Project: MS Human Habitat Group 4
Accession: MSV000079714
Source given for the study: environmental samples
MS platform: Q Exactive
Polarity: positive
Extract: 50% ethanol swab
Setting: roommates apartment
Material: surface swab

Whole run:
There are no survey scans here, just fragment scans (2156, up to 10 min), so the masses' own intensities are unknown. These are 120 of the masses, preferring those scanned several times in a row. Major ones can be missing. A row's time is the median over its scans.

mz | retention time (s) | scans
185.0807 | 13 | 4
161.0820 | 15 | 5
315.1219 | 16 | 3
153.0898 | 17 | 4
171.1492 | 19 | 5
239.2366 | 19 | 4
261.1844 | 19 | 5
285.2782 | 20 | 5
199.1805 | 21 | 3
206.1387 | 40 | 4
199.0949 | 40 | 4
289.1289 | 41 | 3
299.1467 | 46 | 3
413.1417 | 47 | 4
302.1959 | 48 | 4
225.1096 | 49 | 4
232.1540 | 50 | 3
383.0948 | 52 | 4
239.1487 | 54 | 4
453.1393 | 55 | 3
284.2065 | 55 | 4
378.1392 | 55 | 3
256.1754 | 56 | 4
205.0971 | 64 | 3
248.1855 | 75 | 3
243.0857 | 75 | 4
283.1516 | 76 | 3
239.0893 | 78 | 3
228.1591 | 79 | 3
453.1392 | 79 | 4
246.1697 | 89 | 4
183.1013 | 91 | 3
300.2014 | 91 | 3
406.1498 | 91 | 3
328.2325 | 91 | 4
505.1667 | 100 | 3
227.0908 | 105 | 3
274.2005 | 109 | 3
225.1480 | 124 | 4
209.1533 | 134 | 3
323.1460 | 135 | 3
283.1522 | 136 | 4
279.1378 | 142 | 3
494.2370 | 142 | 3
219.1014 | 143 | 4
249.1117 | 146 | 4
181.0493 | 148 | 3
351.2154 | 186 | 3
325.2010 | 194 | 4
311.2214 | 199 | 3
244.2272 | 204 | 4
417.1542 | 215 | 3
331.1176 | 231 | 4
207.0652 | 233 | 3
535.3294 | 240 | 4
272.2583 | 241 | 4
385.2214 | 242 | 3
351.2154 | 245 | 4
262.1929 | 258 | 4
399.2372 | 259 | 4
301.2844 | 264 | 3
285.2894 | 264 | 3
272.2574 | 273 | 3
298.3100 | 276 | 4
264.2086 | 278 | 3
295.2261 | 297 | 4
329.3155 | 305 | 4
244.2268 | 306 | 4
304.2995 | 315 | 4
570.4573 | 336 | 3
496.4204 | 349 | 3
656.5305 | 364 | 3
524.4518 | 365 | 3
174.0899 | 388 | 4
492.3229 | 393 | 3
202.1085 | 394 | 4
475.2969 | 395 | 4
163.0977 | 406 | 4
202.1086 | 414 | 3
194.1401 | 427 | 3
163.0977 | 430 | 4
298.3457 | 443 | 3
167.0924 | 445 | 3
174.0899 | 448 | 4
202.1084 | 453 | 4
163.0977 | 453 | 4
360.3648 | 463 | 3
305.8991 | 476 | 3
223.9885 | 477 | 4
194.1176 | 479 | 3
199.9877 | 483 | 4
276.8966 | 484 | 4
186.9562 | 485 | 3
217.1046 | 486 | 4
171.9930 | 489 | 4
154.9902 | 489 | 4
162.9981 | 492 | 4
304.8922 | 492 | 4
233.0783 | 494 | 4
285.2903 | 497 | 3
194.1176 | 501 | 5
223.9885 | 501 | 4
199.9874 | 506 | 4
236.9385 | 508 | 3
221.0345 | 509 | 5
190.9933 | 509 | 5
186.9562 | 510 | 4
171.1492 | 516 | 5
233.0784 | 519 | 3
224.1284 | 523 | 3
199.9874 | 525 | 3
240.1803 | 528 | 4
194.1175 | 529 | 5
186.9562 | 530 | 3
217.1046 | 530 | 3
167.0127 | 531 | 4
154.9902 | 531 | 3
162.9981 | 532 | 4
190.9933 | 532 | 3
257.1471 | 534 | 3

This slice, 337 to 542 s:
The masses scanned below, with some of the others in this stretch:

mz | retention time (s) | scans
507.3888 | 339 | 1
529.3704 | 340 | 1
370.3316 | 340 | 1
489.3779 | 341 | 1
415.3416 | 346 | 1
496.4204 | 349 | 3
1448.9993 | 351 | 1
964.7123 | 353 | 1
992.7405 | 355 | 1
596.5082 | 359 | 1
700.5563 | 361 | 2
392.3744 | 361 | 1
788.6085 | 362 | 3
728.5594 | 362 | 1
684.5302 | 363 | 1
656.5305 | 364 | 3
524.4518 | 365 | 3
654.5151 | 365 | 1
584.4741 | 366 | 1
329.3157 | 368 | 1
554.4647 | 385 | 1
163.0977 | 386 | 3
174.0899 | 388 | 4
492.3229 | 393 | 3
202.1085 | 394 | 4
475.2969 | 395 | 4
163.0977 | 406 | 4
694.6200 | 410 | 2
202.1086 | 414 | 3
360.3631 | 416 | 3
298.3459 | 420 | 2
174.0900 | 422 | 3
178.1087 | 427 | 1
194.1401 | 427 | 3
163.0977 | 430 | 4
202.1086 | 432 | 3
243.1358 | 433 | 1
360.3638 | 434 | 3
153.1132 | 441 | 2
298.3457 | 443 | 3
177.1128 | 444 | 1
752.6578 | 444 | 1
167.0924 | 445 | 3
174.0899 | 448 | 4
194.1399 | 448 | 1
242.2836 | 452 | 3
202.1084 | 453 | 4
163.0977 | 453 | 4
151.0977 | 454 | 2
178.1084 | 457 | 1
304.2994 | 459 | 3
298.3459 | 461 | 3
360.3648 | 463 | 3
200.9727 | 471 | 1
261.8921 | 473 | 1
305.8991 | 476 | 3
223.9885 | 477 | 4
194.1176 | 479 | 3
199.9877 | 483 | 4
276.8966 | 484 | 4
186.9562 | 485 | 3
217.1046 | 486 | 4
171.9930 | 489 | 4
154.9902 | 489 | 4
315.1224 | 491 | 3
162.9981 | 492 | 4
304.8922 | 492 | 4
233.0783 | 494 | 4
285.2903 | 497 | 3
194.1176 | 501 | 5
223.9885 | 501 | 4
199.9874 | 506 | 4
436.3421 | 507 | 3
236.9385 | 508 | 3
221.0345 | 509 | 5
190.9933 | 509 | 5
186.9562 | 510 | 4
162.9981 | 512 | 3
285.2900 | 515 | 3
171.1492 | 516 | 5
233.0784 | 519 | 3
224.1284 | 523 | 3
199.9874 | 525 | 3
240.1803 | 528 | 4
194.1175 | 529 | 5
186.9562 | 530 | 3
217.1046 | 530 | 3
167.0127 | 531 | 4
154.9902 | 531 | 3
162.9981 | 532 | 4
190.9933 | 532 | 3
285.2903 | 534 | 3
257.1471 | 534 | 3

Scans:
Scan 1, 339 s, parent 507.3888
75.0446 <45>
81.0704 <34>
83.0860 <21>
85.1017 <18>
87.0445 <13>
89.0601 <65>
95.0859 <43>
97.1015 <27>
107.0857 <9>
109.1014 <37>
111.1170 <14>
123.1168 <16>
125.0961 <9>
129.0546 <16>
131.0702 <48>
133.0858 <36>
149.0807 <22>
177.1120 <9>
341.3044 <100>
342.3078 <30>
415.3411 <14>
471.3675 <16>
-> Tentatively CCCCCCCCCCCCCCCCCC(=O)OCC(O)COCC(O)COCC(O)CO or a related isomer (C27H54O8, [M+H]+). (p = 0.51). Likely class: Glycerolipids.
Ranked candidates for C27H54O8 [M+H]+: CCCCCCCCCCCCCCCCCC(=O)OCC(O)COCC(O)COCC(O)CO: 27%; CC(C)CCCCCCCCCCCCCCC(=O)OCC(O)COCC(O)COCC(O)CO: 13%; 1,3-bis(2,3-dihydroxypropoxy)propan-2-yl octadecanoate, CCCCCCCCCCCCCCCCCC(=O)OC(COCC(O)CO)COCC(O)CO: 5%; not listed: 55%
Peaks: m/z 75.0446 C3H7O2+; m/z 81.0704 C6H9+; m/z 83.0860 C6H11+; m/z 85.1017 C6H13+; m/z 87.0445 C4H7O2+; m/z 95.0859 C7H11+; m/z 97.1015 C7H13+; m/z 107.0857 C8H11+; m/z 109.1014 C8H13+; m/z 111.1170 C8H15+; m/z 123.1168 C9H15+; m/z 129.0546 C6H9O3+; m/z 131.0702 C6H11O3+; m/z 149.0807 C6H13O4+; m/z 341.3044 C21H41O3+; m/z 415.3411 C24H47O5+ (C3H8O3 lost); m/z 471.3675 C27H51O6+ (2 H2O lost)

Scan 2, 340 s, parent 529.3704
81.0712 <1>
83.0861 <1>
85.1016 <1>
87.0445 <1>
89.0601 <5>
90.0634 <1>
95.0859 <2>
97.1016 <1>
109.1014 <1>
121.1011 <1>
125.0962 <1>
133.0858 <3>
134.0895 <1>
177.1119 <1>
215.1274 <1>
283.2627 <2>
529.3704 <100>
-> Appears at about the same time as scan 1, and together they fit one molecule, C27H54O8, as [M+H]+ there and [M+Na]+ here. Tentatively CCCCCCCCCCCCCCCCCC(=O)OCC(O)COCC(O)COCC(O)CO or a related isomer (C27H54O8, [M+Na]+). (p = 0.51). Likely class: Glycerolipids. This ion alone may not settle the call.
Peaks: m/z 83.0861 C6H11+; m/z 85.1016 C6H13+; m/z 87.0445 C4H7O2+; m/z 95.0859 C7H11+; m/z 97.1016 C7H13+; m/z 109.1014 C8H13+; m/z 121.1011 C9H13+; m/z 215.1274 C11H19O4+; m/z 283.2627 C18H35O2+; m/z 529.3704 precursor

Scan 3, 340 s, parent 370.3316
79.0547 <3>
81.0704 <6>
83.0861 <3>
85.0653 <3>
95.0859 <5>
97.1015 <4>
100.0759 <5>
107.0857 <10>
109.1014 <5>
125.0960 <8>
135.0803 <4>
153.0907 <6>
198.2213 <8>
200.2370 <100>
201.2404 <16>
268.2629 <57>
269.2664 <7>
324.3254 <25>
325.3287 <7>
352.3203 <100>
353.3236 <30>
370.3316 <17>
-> Ion C22H44NO3+, likely [M+H]+ of C22H43NO3; structure open. (p = 0.97). Likely class: Fatty Acyls.
Peaks: m/z 81.0704 C6H9+; m/z 95.0859 C7H11+; m/z 100.0759 C5H10NO+; m/z 107.0857 C8H11+; m/z 109.1014 C8H13+; m/z 135.0803 C9H11O+; m/z 153.0907 C9H13O2+; m/z 198.2213 C13H28N+; m/z 200.2370 C13H30N+; m/z 268.2629 C17H34NO+; m/z 324.3254 C21H42NO+ (CH2O2 lost); m/z 352.3203 C22H42NO2+ (H2O lost); m/z 370.3316 precursor

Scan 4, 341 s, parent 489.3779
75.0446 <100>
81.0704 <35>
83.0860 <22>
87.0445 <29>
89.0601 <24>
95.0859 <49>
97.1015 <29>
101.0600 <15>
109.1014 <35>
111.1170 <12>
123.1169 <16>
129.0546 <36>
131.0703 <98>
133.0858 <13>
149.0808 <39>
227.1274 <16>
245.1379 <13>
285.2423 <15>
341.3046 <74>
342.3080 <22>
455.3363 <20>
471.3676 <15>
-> Comes out with scan 1, and the two masses fit one molecule, C27H54O8, as [M+H]+ there and [M+H-H2O]+ here. That would make the ion C27H53O7+.
Peaks: m/z 75.0446 C3H7O2+; m/z 81.0704 C6H9+; m/z 83.0860 C6H11+; m/z 87.0445 C4H7O2+; m/z 95.0859 C7H11+; m/z 97.1015 C7H13+; m/z 101.0600 C5H9O2+; m/z 109.1014 C8H13+; m/z 111.1170 C8H15+; m/z 123.1169 C9H15+; m/z 129.0546 C6H9O3+; m/z 131.0703 C6H11O3+; m/z 149.0808 C6H13O4+; m/z 227.1274 C12H19O4+; m/z 245.1379 C12H21O5+; m/z 285.2423 C17H33O3+; m/z 341.3046 C21H41O3+; m/z 455.3363 C26H47O6+; m/z 471.3676 C27H51O6+ (H2O lost)

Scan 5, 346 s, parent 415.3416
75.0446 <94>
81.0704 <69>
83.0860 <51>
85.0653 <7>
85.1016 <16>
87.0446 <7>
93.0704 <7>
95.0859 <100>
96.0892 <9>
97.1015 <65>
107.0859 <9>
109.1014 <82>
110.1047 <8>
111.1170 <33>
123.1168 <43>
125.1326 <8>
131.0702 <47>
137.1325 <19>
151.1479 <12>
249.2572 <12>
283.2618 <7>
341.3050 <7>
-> Ion C24H47O5+, likely [M+H]+ of C24H46O5; structure open. (p = 0.80).
Peaks: m/z 75.0446 C3H7O2+; m/z 81.0704 C6H9+; m/z 83.0860 C6H11+; m/z 85.0653 C5H9O+; m/z 85.1016 C6H13+; m/z 87.0446 C4H7O2+; m/z 93.0704 C7H9+; m/z 95.0859 C7H11+; m/z 97.1015 C7H13+; m/z 107.0859 C8H11+; m/z 109.1014 C8H13+; m/z 111.1170 C8H15+; m/z 123.1168 C9H15+; m/z 125.1326 C9H17+; m/z 131.0702 C6H11O3+; m/z 137.1325 C10H17+; m/z 151.1479 C11H19+; m/z 249.2572 C18H33+; m/z 283.2618 C18H35O2+; m/z 341.3050 C21H41O3+ (C3H6O2 lost)

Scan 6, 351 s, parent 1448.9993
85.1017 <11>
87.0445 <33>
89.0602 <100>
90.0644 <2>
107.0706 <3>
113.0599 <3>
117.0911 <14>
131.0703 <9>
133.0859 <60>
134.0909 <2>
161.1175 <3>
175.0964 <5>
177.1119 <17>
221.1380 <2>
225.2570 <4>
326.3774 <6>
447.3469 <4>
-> Small ions: 133.0859 C6H13O3+, 131.0703 C6H11O3+, 117.0911 C6H13O2+, 89.0602 C4H9O2+, 87.0445 C4H7O2+, 85.1017 C6H13+. Formula: undetermined. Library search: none.

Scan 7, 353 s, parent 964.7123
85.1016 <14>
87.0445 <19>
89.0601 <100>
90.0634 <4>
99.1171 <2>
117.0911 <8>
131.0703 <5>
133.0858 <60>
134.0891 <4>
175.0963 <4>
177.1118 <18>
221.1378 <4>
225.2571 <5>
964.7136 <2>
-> Ion C48H102NO17+, likely [M+NH4]+ of C48H98O17; structure open. (p = 0.94).
Peaks: m/z 85.1016 C6H13+; m/z 87.0445 C4H7O2+; m/z 89.0601 C4H9O2+; m/z 117.0911 C6H13O2+; m/z 131.0703 C6H11O3+; m/z 133.0858 C6H13O3+; m/z 177.1118 C8H17O4+; m/z 221.1378 C10H21O5+; m/z 225.2571 C16H33+; m/z 964.7136 precursor

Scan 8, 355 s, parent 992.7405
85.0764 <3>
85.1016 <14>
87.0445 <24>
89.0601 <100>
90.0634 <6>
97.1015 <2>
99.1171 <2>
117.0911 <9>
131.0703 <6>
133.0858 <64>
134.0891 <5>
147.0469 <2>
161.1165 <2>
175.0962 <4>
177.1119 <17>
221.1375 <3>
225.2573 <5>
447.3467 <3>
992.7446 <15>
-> Ion C50H106NO17+, likely [M+NH4]+ of C50H102O17; structure open. A better scan would help confirm this. (p = 0.86).
Ranked candidates for C50H102O17 [M+NH4]+: CCCCCCCCCCCCCCCCCCOCCOCCOCCOCCOCCOCCOCCOCCOCCOCCOCCOCCOCCOCCOCCOCCO: 42%; CC(C)CCCCCCCCCCCCCCCOCCOCCOCCOCCOCCOCCOCCOCCOCCOCCOCCOCCOCCOCCOCCOCCO: 4%; not listed: 54%
Peaks: m/z 85.1016 C6H13+; m/z 87.0445 C4H7O2+; m/z 89.0601 C4H9O2+; m/z 117.0911 C6H13O2+; m/z 131.0703 C6H11O3+; m/z 133.0858 C6H13O3+; m/z 175.0962 C8H15O4+; m/z 177.1119 C8H17O4+; m/z 225.2573 C16H33+; m/z 992.7446 precursor

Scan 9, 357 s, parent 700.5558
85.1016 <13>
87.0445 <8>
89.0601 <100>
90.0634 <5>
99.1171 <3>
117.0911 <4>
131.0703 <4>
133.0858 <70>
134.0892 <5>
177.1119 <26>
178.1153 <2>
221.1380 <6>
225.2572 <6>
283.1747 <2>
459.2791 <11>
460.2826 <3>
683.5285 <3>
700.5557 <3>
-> Ion C36H78NO11+, likely [M+NH4]+ of C36H74O11; structure open. (p = 0.96). Likely class: Organooxygen compounds.
Ranked candidates for C36H74O11 [M+NH4]+: CCCCCCCCCCCCCCCCOCCOCCOCCOCCOCCOCCOCCOCCOCCOCCO: 50%; not listed: 50%
Peaks: m/z 85.1016 C6H13+; m/z 87.0445 C4H7O2+; m/z 89.0601 C4H9O2+; m/z 117.0911 C6H13O2+; m/z 133.0858 C6H13O3+; m/z 177.1119 C8H17O4+; m/z 221.1380 C10H21O5+; m/z 225.2572 C16H33+; m/z 459.2791 C20H43O11+; m/z 700.5557 precursor

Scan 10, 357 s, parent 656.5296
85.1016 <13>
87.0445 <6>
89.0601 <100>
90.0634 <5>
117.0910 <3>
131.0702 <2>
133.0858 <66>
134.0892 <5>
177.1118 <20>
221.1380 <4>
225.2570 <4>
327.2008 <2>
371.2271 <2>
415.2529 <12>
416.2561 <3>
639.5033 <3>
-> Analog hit: Polidocanol | CCCCCCCCCCCCOCCOCCOCCOCCOCCOCCOCCOCCOCCO | [M+NH4]+ | delta +56.0626 | +C4H8. Formula C34H70O10, [M+NH4]+. Probably C4H8 more (longer chain); the site is not known. Treat the relationship as a lead only.
Peaks: m/z 85.1016 C6H13+; m/z 87.0445 C4H7O2+; m/z 117.0910 C6H13O2+; m/z 131.0702 C6H11O3+; m/z 225.2570 C16H33+; m/z 327.2008 C14H31O8+; m/z 371.2271 C16H35O9+; m/z 415.2529 C18H39O10+; m/z 639.5033 C34H71O10+ (NH3 lost)

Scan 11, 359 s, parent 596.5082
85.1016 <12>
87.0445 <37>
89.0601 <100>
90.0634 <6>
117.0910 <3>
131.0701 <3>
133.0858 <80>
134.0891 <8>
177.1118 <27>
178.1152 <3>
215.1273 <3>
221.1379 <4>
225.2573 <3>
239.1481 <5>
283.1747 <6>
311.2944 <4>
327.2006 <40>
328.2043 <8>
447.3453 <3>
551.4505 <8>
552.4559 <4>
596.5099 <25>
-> Ion C32H70NO8+, likely [M+NH4]+ of C32H66O8; structure open. (p = 0.92).
Ranked candidates for C32H66O8 [M+NH4]+: CCCCCCCCCCCCCCCCCCOCCOCCOCCOCCOCCOCCOCCO: 47%; not listed: 53%
Peaks: m/z 85.1016 C6H13+; m/z 87.0445 C4H7O2+; m/z 239.1481 C10H23O6+; m/z 283.1747 C12H27O7+; m/z 327.2006 C14H31O8+; m/z 551.4505 C30H63O8+ (C2H7N lost); m/z 596.5099 precursor

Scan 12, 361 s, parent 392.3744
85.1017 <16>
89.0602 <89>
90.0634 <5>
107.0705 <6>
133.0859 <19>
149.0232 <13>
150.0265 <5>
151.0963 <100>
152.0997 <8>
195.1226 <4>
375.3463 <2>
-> Ion C22H50NO4+, likely [M+NH4]+ of C22H46O4; structure open. (p = 0.97). Likely class: Organooxygen compounds.
Peaks: m/z 85.1017 C6H13+; m/z 107.0705 C4H11O3+; m/z 151.0963 C6H15O4+

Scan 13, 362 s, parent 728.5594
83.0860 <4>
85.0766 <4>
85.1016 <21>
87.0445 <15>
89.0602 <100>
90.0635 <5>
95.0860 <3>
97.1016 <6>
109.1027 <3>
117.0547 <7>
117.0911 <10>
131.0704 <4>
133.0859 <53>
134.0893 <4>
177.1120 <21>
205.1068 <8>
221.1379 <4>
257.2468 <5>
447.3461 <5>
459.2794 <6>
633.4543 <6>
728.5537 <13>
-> Small ions: 133.0859 C6H13O3+, 117.0911 C6H13O2+, 117.0547 C5H9O3+, 97.1016 C7H13+, 89.0602 C4H9O2+, 87.0445 C4H7O2+, 85.1016 C6H13+. Formula: undetermined. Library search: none.

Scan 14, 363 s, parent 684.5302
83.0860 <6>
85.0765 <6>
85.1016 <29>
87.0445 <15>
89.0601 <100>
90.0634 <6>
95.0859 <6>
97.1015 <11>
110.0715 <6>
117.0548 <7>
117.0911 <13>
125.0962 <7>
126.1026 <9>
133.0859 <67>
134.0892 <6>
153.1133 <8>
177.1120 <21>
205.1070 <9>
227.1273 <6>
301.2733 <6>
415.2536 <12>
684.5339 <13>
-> Small ions: 153.1133 C7H13N4+, 133.0859 C6H13O3+, 126.1026 C6H12N3+, 117.0911 C6H13O2+, 117.0548 C5H9O3+, 110.0715 C5H8N3+, 97.1015 C7H13+, 95.0859 C7H11+, 89.0601 C4H9O2+, 87.0445 C4H7O2+, 85.1016 C6H13+, 85.0765 C4H9N2+, 83.0860 C6H11+. Formula: undetermined. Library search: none.

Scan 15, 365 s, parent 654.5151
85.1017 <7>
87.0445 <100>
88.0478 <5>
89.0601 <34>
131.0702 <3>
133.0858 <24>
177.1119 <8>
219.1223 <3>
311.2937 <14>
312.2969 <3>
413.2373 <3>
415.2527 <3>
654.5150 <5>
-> Ion C34H72NO10+, likely [M+NH4]+ of C34H68O10; structure open. (p = 0.95).
Ranked candidates for C34H68O10 [M+NH4]+: CCCCCCCCCCCCCCCCOCCOCCOCCOCCOCCOCCOCCOCCOC(C)=O: 46%; CCCCCCCCCCCCCCCCCC(=O)OCCOCCOCCOCCOCCOCCOCCOCCO: 5%; not listed: 49%
Peaks: m/z 85.1017 C6H13+; m/z 87.0445 C4H7O2+; m/z 311.2937 C20H39O2+; m/z 654.5150 precursor

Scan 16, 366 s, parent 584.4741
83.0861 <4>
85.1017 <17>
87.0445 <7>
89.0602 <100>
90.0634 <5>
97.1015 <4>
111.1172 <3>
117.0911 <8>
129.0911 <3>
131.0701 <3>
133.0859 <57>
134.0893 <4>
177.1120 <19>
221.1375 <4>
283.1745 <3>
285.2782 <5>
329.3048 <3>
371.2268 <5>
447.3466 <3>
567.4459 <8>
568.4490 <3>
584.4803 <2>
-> Composition C30H66NO9+; not identified further. (p = 1.00). Likely class: Organooxygen compounds.
Peaks: m/z 83.0861 C6H11+; m/z 85.1017 C6H13+; m/z 87.0445 C4H7O2+; m/z 89.0602 C4H9O2+; m/z 97.1015 C7H13+; m/z 117.0911 C6H13O2+; m/z 133.0859 C6H13O3+; m/z 177.1120 C8H17O4+; m/z 285.2782 C18H37O2+; m/z 371.2268 C16H35O9+; m/z 567.4459 C30H63O9+ (NH3 lost)

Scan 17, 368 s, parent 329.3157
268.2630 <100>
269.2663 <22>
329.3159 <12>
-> Tentatively N,N-dimethyl-3-(tetradecanoylamino)propan-1-amine oxide, CCCCCCCCCCCCCC(=O)NCCC[N+](C)(C)[O-] or a related isomer (C19H40N2O2, [M+H]+). (p = 0.52). Likely class: Fatty Acyls.
Ranked candidates for C19H40N2O2 [M+H]+: N,N-dimethyl-3-(tetradecanoylamino)propan-1-amine oxide, CCCCCCCCCCCCCC(=O)NCCC[N+](C)(C)[O-]: 48%; not listed: 52%
Peaks: m/z 268.2630 C17H34NO+ (C2H7NO lost); m/z 329.3159 precursor

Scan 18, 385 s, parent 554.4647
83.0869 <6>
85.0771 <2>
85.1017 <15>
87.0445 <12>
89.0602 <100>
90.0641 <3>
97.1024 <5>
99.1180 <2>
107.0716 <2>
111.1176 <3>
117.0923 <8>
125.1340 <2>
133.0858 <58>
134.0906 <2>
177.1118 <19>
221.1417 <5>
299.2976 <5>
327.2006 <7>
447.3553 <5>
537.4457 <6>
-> Ion C29H64NO8+, likely [M+NH4]+ of C29H60O8; structure open. (p = 0.98). Likely class: Organooxygen compounds.
Ranked candidates for C29H60O8 [M+NH4]+: CCCCCCCCCCCCCCCOCCOCCOCCOCCOCCOCCOCCO: 48%; not listed: 52%
Peaks: m/z 85.1017 C6H13+; m/z 87.0445 C4H7O2+; m/z 327.2006 C14H31O8+

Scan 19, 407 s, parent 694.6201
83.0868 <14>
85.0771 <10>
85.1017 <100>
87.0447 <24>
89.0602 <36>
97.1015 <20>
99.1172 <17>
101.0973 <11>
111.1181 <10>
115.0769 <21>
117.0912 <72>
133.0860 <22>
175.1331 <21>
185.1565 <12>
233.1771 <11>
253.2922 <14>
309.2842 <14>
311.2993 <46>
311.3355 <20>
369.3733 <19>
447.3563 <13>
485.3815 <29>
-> Small ions: 133.0860 C6H13O3+, 117.0912 C6H13O2+, 99.1172 C7H15+, 97.1015 C7H13+, 89.0602 C4H9O2+, 85.1017 C6H13+. Formula: undetermined. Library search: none.

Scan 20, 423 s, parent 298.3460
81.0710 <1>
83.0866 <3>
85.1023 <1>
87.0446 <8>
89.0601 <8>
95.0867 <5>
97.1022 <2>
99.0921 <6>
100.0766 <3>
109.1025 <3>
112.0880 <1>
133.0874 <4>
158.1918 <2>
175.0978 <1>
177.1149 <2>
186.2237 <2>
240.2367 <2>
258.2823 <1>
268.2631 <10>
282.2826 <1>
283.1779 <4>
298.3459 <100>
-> Small ions: 89.0601 C4H9O2+, 87.0446 C4H7O2+. Formula: undetermined. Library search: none.

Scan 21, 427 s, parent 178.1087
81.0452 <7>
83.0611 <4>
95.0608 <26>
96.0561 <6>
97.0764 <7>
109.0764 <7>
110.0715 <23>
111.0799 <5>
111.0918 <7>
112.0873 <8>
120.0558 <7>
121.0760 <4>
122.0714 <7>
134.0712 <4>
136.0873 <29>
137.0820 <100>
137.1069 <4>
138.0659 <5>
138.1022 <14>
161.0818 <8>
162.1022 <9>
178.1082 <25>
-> Composition C8H12N5+; not identified further. (p = 1.00).
Peaks: m/z 81.0452 C4H5N2+ (C4H7N3 lost); m/z 95.0608 C5H7N2+ (C3H5N3 lost); m/z 96.0561 C4H6N3+ (C4H6N2 lost); m/z 97.0764 C5H9N2+ (C3H3N3 lost); m/z 109.0764 C6H9N2+ (C2H3N3 lost); m/z 110.0715 C5H8N3+ (C3H4N2 lost); m/z 111.0918 C6H11N2+ (C2HN3 lost); m/z 112.0873 C5H10N3+ (C3H2N2 lost); m/z 120.0558 C6H6N3+ (C2H6N2 lost); m/z 121.0760 C7H9N2+ (CH3N3 lost); m/z 122.0714 C6H8N3+ (C2H4N2 lost); m/z 134.0712 C7H8N3+ (CH4N2 lost); m/z 136.0873 C7H10N3+ (CH2N2 lost); m/z 137.0820 C6H9N4+ (C2H3N lost); m/z 138.1022 C7H12N3+ (CN2 lost); m/z 161.0818 C8H9N4+ (NH3 lost); m/z 178.1082 precursor

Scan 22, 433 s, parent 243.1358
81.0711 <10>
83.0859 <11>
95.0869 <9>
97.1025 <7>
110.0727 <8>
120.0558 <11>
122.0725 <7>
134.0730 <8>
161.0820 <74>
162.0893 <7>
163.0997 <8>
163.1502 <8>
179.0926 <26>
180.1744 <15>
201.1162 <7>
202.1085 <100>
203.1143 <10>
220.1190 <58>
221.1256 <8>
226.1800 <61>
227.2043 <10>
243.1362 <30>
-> Composition C12H15N6+; not identified further. This ion alone may not settle the call. (p = 0.94).
Peaks: m/z 83.0859 C6H11+; m/z 120.0558 C6H6N3+; m/z 161.0820 C8H9N4+ (C4H6N2 lost); m/z 202.1085 C10H12N5+ (C2H3N lost); m/z 243.1362 precursor

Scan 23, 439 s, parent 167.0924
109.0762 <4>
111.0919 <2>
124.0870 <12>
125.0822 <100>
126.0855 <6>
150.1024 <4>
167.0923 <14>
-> Composition C7H11N4O+; not identified further. (p = 0.98). Likely class: Organonitrogen compounds.
Peaks: m/z 124.0870 C6H10N3+ (HNCO lost); m/z 125.0822 C5H9N4+ (C2H2O lost); m/z 167.0923 precursor

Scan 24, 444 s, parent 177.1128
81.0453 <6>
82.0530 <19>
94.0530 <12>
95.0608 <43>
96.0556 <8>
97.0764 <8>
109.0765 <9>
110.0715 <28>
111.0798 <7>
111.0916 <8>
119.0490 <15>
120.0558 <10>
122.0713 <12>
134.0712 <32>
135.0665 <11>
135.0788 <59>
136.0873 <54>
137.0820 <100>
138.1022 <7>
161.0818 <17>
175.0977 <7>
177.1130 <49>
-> Composition C9H13N4+; not identified further. (p = 0.99).
Peaks: m/z 81.0453 C4H5N2+ (C5H8N2 lost); m/z 94.0530 C5H6N2+•; m/z 95.0608 C5H7N2+ (C4H6N2 lost); m/z 96.0556 C4H6N3+ (C5H7N lost); m/z 97.0764 C5H9N2+ (C4H4N2 lost); m/z 109.0765 C6H9N2+ (C3H4N2 lost); m/z 110.0715 C5H8N3+ (C4H5N lost); m/z 111.0916 C6H11N2+ (C3H2N2 lost); m/z 120.0558 C6H6N3+ (C3H7N lost); m/z 122.0713 C6H8N3+ (C3H5N lost); m/z 134.0712 C7H8N3+ (C2H5N lost); m/z 135.0665 C6H7N4+ (C3H6 lost); m/z 135.0788 C7H9N3+•; m/z 136.0873 C7H10N3+ (C2H3N lost); m/z 137.0820 C6H9N4+ (C3H4 lost); m/z 138.1022 C7H12N3+ (C2HN lost); m/z 161.0818 C8H9N4+ (CH4 lost); m/z 177.1130 precursor

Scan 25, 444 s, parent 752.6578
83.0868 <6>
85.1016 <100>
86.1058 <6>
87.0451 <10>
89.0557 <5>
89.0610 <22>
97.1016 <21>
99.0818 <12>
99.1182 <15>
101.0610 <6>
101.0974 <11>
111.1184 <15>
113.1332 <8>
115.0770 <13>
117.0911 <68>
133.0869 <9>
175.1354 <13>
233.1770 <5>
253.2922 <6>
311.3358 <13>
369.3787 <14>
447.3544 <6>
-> Small ions: 117.0911 C6H13O2+, 97.1016 C7H13+, 85.1016 C6H13+. Formula: undetermined. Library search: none.

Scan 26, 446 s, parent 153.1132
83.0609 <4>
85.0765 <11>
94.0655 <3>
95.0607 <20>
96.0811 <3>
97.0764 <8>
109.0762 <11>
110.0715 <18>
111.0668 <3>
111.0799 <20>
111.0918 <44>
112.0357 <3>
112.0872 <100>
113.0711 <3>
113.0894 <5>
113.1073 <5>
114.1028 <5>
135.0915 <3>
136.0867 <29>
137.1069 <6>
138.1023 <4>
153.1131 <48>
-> Composition C7H13N4+; not identified further. (p = 1.00).
Peaks: m/z 83.0609 C4H7N2+ (C3H6N2 lost); m/z 85.0765 C4H9N2+ (C3H4N2 lost); m/z 95.0607 C5H7N2+ (C2H6N2 lost); m/z 97.0764 C5H9N2+ (C2H4N2 lost); m/z 109.0762 C6H9N2+ (CH4N2 lost); m/z 110.0715 C5H8N3+ (C2H5N lost); m/z 111.0918 C6H11N2+ (CH2N2 lost); m/z 112.0872 C5H10N3+ (C2H3N lost); m/z 113.1073 C6H13N2+ (CN2 lost); m/z 114.1028 C5H12N3+ (C2HN lost); m/z 136.0867 C7H10N3+ (NH3 lost); m/z 153.1131 precursor

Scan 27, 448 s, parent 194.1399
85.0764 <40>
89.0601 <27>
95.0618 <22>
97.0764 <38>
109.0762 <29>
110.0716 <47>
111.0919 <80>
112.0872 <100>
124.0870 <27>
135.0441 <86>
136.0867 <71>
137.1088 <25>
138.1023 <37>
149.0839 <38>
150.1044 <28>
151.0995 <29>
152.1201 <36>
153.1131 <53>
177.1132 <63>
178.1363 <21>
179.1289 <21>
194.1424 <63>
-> Composition C9H16N5+; not identified further. (p = 0.99).
Peaks: m/z 85.0764 C4H9N2+; m/z 97.0764 C5H9N2+ (C4H7N3 lost); m/z 109.0762 C6H9N2+ (C3H7N3 lost); m/z 110.0716 C5H8N3+ (C4H8N2 lost); m/z 111.0919 C6H11N2+ (C3H5N3 lost); m/z 112.0872 C5H10N3+ (C4H6N2 lost); m/z 124.0870 C6H10N3+ (C3H6N2 lost); m/z 136.0867 C7H10N3+ (C2H6N2 lost); m/z 138.1023 C7H12N3+ (C2H4N2 lost); m/z 153.1131 C7H13N4+ (C2H3N lost)

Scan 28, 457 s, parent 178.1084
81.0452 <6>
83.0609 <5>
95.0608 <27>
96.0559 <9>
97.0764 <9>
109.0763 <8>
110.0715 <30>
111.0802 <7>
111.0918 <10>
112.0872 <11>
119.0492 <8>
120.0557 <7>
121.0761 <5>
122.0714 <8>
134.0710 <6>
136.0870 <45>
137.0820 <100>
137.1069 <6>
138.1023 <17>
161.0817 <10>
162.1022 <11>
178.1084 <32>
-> Composition C8H12N5+; not identified further. (p = 1.00).
Peaks: m/z 81.0452 C4H5N2+ (C4H7N3 lost); m/z 83.0609 C4H7N2+ (C4H5N3 lost); m/z 95.0608 C5H7N2+ (C3H5N3 lost); m/z 96.0559 C4H6N3+ (C4H6N2 lost); m/z 97.0764 C5H9N2+ (C3H3N3 lost); m/z 109.0763 C6H9N2+ (C2H3N3 lost); m/z 110.0715 C5H8N3+ (C3H4N2 lost); m/z 111.0918 C6H11N2+ (C2HN3 lost); m/z 112.0872 C5H10N3+ (C3H2N2 lost); m/z 120.0557 C6H6N3+ (C2H6N2 lost); m/z 121.0761 C7H9N2+ (CH3N3 lost); m/z 122.0714 C6H8N3+ (C2H4N2 lost); m/z 134.0710 C7H8N3+ (CH4N2 lost); m/z 136.0870 C7H10N3+ (CH2N2 lost); m/z 137.0820 C6H9N4+ (C2H3N lost); m/z 138.1023 C7H12N3+ (CN2 lost); m/z 161.0817 C8H9N4+ (NH3 lost); m/z 178.1084 precursor

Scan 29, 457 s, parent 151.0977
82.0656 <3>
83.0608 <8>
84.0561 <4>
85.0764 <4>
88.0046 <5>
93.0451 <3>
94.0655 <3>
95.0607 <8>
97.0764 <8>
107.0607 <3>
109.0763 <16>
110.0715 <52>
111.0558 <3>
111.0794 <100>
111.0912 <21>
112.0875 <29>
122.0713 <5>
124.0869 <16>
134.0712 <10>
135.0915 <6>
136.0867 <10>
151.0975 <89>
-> Composition C7H11N4+; not identified further. (p = 0.99).
Peaks: m/z 83.0608 C4H7N2+ (C3H4N2 lost); m/z 85.0764 C4H9N2+ (C3H2N2 lost); m/z 95.0607 C5H7N2+ (C2H4N2 lost); m/z 97.0764 C5H9N2+ (C2H2N2 lost); m/z 109.0763 C6H9N2+ (CH2N2 lost); m/z 110.0715 C5H8N3+ (C2H3N lost); m/z 111.0912 C6H11N2+ (CN2 lost); m/z 112.0875 C5H10N3+ (C2HN lost); m/z 122.0713 C6H8N3+ (CH3N lost); m/z 124.0869 C6H10N3+ (HCN lost); m/z 134.0712 C7H8N3+ (NH3 lost); m/z 151.0975 precursor

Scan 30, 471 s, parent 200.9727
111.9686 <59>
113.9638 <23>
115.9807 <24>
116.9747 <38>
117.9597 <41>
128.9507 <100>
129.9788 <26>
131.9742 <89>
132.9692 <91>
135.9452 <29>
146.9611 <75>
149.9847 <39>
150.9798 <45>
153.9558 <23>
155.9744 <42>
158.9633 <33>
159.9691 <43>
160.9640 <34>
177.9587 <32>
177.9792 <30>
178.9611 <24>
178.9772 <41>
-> Reads as inorganic or metal-containing ion. (p = 0.80)

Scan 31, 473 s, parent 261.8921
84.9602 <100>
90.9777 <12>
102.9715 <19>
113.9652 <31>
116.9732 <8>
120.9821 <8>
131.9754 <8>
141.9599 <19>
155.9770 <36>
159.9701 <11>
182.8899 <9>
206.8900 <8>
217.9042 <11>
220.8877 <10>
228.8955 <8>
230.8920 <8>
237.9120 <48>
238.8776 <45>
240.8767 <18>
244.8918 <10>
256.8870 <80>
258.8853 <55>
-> Reads as inorganic or metal-containing ion. (p = 0.65)

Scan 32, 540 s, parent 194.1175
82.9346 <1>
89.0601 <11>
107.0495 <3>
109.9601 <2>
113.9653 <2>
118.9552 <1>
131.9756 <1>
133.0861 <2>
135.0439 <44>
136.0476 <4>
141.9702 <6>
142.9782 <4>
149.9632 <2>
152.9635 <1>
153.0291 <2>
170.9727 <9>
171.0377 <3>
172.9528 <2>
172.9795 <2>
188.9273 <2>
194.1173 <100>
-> Composition C11H16NO2+; not identified further. (p = 0.90).
Peaks: m/z 107.0495 C7H7O+ (C4H9NO lost); m/z 135.0439 C8H7O2+ (C3H9N lost); m/z 194.1173 precursor

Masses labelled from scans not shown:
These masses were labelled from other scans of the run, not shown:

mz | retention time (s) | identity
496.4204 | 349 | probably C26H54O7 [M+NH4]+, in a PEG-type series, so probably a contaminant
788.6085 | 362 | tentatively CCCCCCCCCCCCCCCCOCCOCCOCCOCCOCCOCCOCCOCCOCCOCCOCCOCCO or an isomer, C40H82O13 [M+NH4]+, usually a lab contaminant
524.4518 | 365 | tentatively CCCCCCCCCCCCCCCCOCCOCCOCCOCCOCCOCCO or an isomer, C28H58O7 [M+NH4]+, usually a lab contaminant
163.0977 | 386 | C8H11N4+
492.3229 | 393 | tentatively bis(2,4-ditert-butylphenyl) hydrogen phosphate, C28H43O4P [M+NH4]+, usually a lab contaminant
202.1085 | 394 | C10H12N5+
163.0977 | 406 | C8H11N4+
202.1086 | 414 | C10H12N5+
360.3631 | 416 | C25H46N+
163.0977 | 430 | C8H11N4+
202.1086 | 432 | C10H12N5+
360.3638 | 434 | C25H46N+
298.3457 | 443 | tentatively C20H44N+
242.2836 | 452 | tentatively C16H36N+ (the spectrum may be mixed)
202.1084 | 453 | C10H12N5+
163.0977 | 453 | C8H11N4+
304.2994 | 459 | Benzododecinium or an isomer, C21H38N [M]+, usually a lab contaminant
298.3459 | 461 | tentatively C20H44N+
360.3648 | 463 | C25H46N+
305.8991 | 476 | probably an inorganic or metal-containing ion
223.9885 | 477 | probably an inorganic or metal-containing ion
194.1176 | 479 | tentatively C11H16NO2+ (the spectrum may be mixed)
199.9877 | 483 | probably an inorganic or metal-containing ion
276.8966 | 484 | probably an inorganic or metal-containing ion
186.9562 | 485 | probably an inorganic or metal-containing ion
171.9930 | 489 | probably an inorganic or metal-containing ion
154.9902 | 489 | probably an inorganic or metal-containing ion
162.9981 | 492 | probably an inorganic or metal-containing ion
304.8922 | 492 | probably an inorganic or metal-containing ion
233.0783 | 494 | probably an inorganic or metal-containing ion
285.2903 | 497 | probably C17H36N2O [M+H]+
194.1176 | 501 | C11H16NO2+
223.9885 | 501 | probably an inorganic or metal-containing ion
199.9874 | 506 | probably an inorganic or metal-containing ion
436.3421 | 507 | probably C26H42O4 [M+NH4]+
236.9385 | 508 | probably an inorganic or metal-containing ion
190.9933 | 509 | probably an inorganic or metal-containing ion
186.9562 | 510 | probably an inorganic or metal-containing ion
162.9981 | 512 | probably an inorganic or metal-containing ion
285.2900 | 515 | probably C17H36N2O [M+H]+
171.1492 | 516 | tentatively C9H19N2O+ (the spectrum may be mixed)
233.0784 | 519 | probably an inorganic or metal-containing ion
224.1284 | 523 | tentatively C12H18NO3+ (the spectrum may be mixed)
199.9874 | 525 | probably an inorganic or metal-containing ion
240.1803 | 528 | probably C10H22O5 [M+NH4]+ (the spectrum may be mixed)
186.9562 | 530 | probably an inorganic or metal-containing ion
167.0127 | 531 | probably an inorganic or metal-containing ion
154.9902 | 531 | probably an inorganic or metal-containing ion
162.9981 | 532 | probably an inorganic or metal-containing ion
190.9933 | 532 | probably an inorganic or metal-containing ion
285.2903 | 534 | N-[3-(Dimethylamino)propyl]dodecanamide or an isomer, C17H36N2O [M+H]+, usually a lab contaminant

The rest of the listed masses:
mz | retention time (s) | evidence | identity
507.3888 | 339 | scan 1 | tentatively CCCCCCCCCCCCCCCCCC(=O)OCC(O)COCC(O)COCC(O)CO or an isomer, C27H54O8 [M+H]+, usually a lab contaminant
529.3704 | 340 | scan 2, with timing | probably [M+Na]+ of the molecule that gives 507.3888 (tentatively CCCCCCCCCCCCCCCCCC(=O)OCC(O)COCC(O)COCC(O)CO or an isomer), usually a lab contaminant
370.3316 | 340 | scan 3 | probably C22H43NO3 [M+H]+
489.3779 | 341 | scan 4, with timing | probably [M+H-H2O]+ of the molecule that gives 507.3888 (tentatively CCCCCCCCCCCCCCCCCC(=O)OCC(O)COCC(O)COCC(O)CO or an isomer), usually a lab contaminant
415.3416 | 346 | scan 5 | probably C24H46O5 [M+H]+
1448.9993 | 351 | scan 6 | not assigned
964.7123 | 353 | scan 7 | probably C48H98O17 [M+NH4]+, in a PEG-type series, so probably a contaminant
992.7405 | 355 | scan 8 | probably C50H102O17 [M+NH4]+
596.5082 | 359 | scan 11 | probably C32H66O8 [M+NH4]+, in a PEG-type series, so probably a contaminant
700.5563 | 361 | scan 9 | probably C36H74O11 [M+NH4]+, in a PEG-type series, so probably a contaminant
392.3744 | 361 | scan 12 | probably C22H46O4 [M+NH4]+
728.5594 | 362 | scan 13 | not assigned
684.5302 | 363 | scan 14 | not assigned
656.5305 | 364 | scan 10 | probably C34H70O10 [M+NH4]+, in a PEG-type series, so probably a contaminant
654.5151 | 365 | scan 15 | probably C34H68O10 [M+NH4]+
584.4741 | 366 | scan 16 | C30H66NO9+, in a PEG-type series, so probably a contaminant
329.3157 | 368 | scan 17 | tentatively N,N-dimethyl-3-(tetradecanoylamino)propan-1-amine oxide or an isomer, C19H40N2O2 [M+H]+, usually a lab contaminant
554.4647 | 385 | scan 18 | probably C29H60O8 [M+NH4]+
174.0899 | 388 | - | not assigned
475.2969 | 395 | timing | probably [M+H]+ of the molecule that gives 492.3229 (C28H43O4P), usually a lab contaminant
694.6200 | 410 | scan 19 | not assigned
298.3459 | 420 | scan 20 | not assigned
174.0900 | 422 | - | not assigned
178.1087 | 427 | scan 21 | C8H12N5+
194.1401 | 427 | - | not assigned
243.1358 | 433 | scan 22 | probably C12H15N6+
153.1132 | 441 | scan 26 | C7H13N4+
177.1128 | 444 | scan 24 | C9H13N4+
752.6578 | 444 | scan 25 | not assigned
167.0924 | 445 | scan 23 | C7H11N4O+
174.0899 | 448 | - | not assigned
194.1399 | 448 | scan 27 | C9H16N5+
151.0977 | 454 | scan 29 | C7H11N4+
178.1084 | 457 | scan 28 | C8H12N5+
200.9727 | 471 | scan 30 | probably an inorganic or metal-containing ion
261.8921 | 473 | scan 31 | probably an inorganic or metal-containing ion
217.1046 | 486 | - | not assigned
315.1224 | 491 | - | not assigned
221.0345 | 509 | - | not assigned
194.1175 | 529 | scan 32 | C11H16NO2+
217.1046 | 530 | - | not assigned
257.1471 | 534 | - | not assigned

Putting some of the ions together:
- At 339 s, 3 masses probably come from one molecule, tentatively CCCCCCCCCCCCCCCCCC(=O)OCC(O)COCC(O)COCC(O)CO or an isomer (C27H54O8), usually a lab contaminant: 507.3888 [M+H]+, 529.3704 [M+Na]+ and 489.3779 [M+H-H2O]+.
- At 393 s, 2 masses probably come from one molecule, tentatively bis(2,4-ditert-butylphenyl) hydrogen phosphate (C28H43O4P), usually a lab contaminant: 492.3229 [M+NH4]+ and 475.2969 [M+H]+.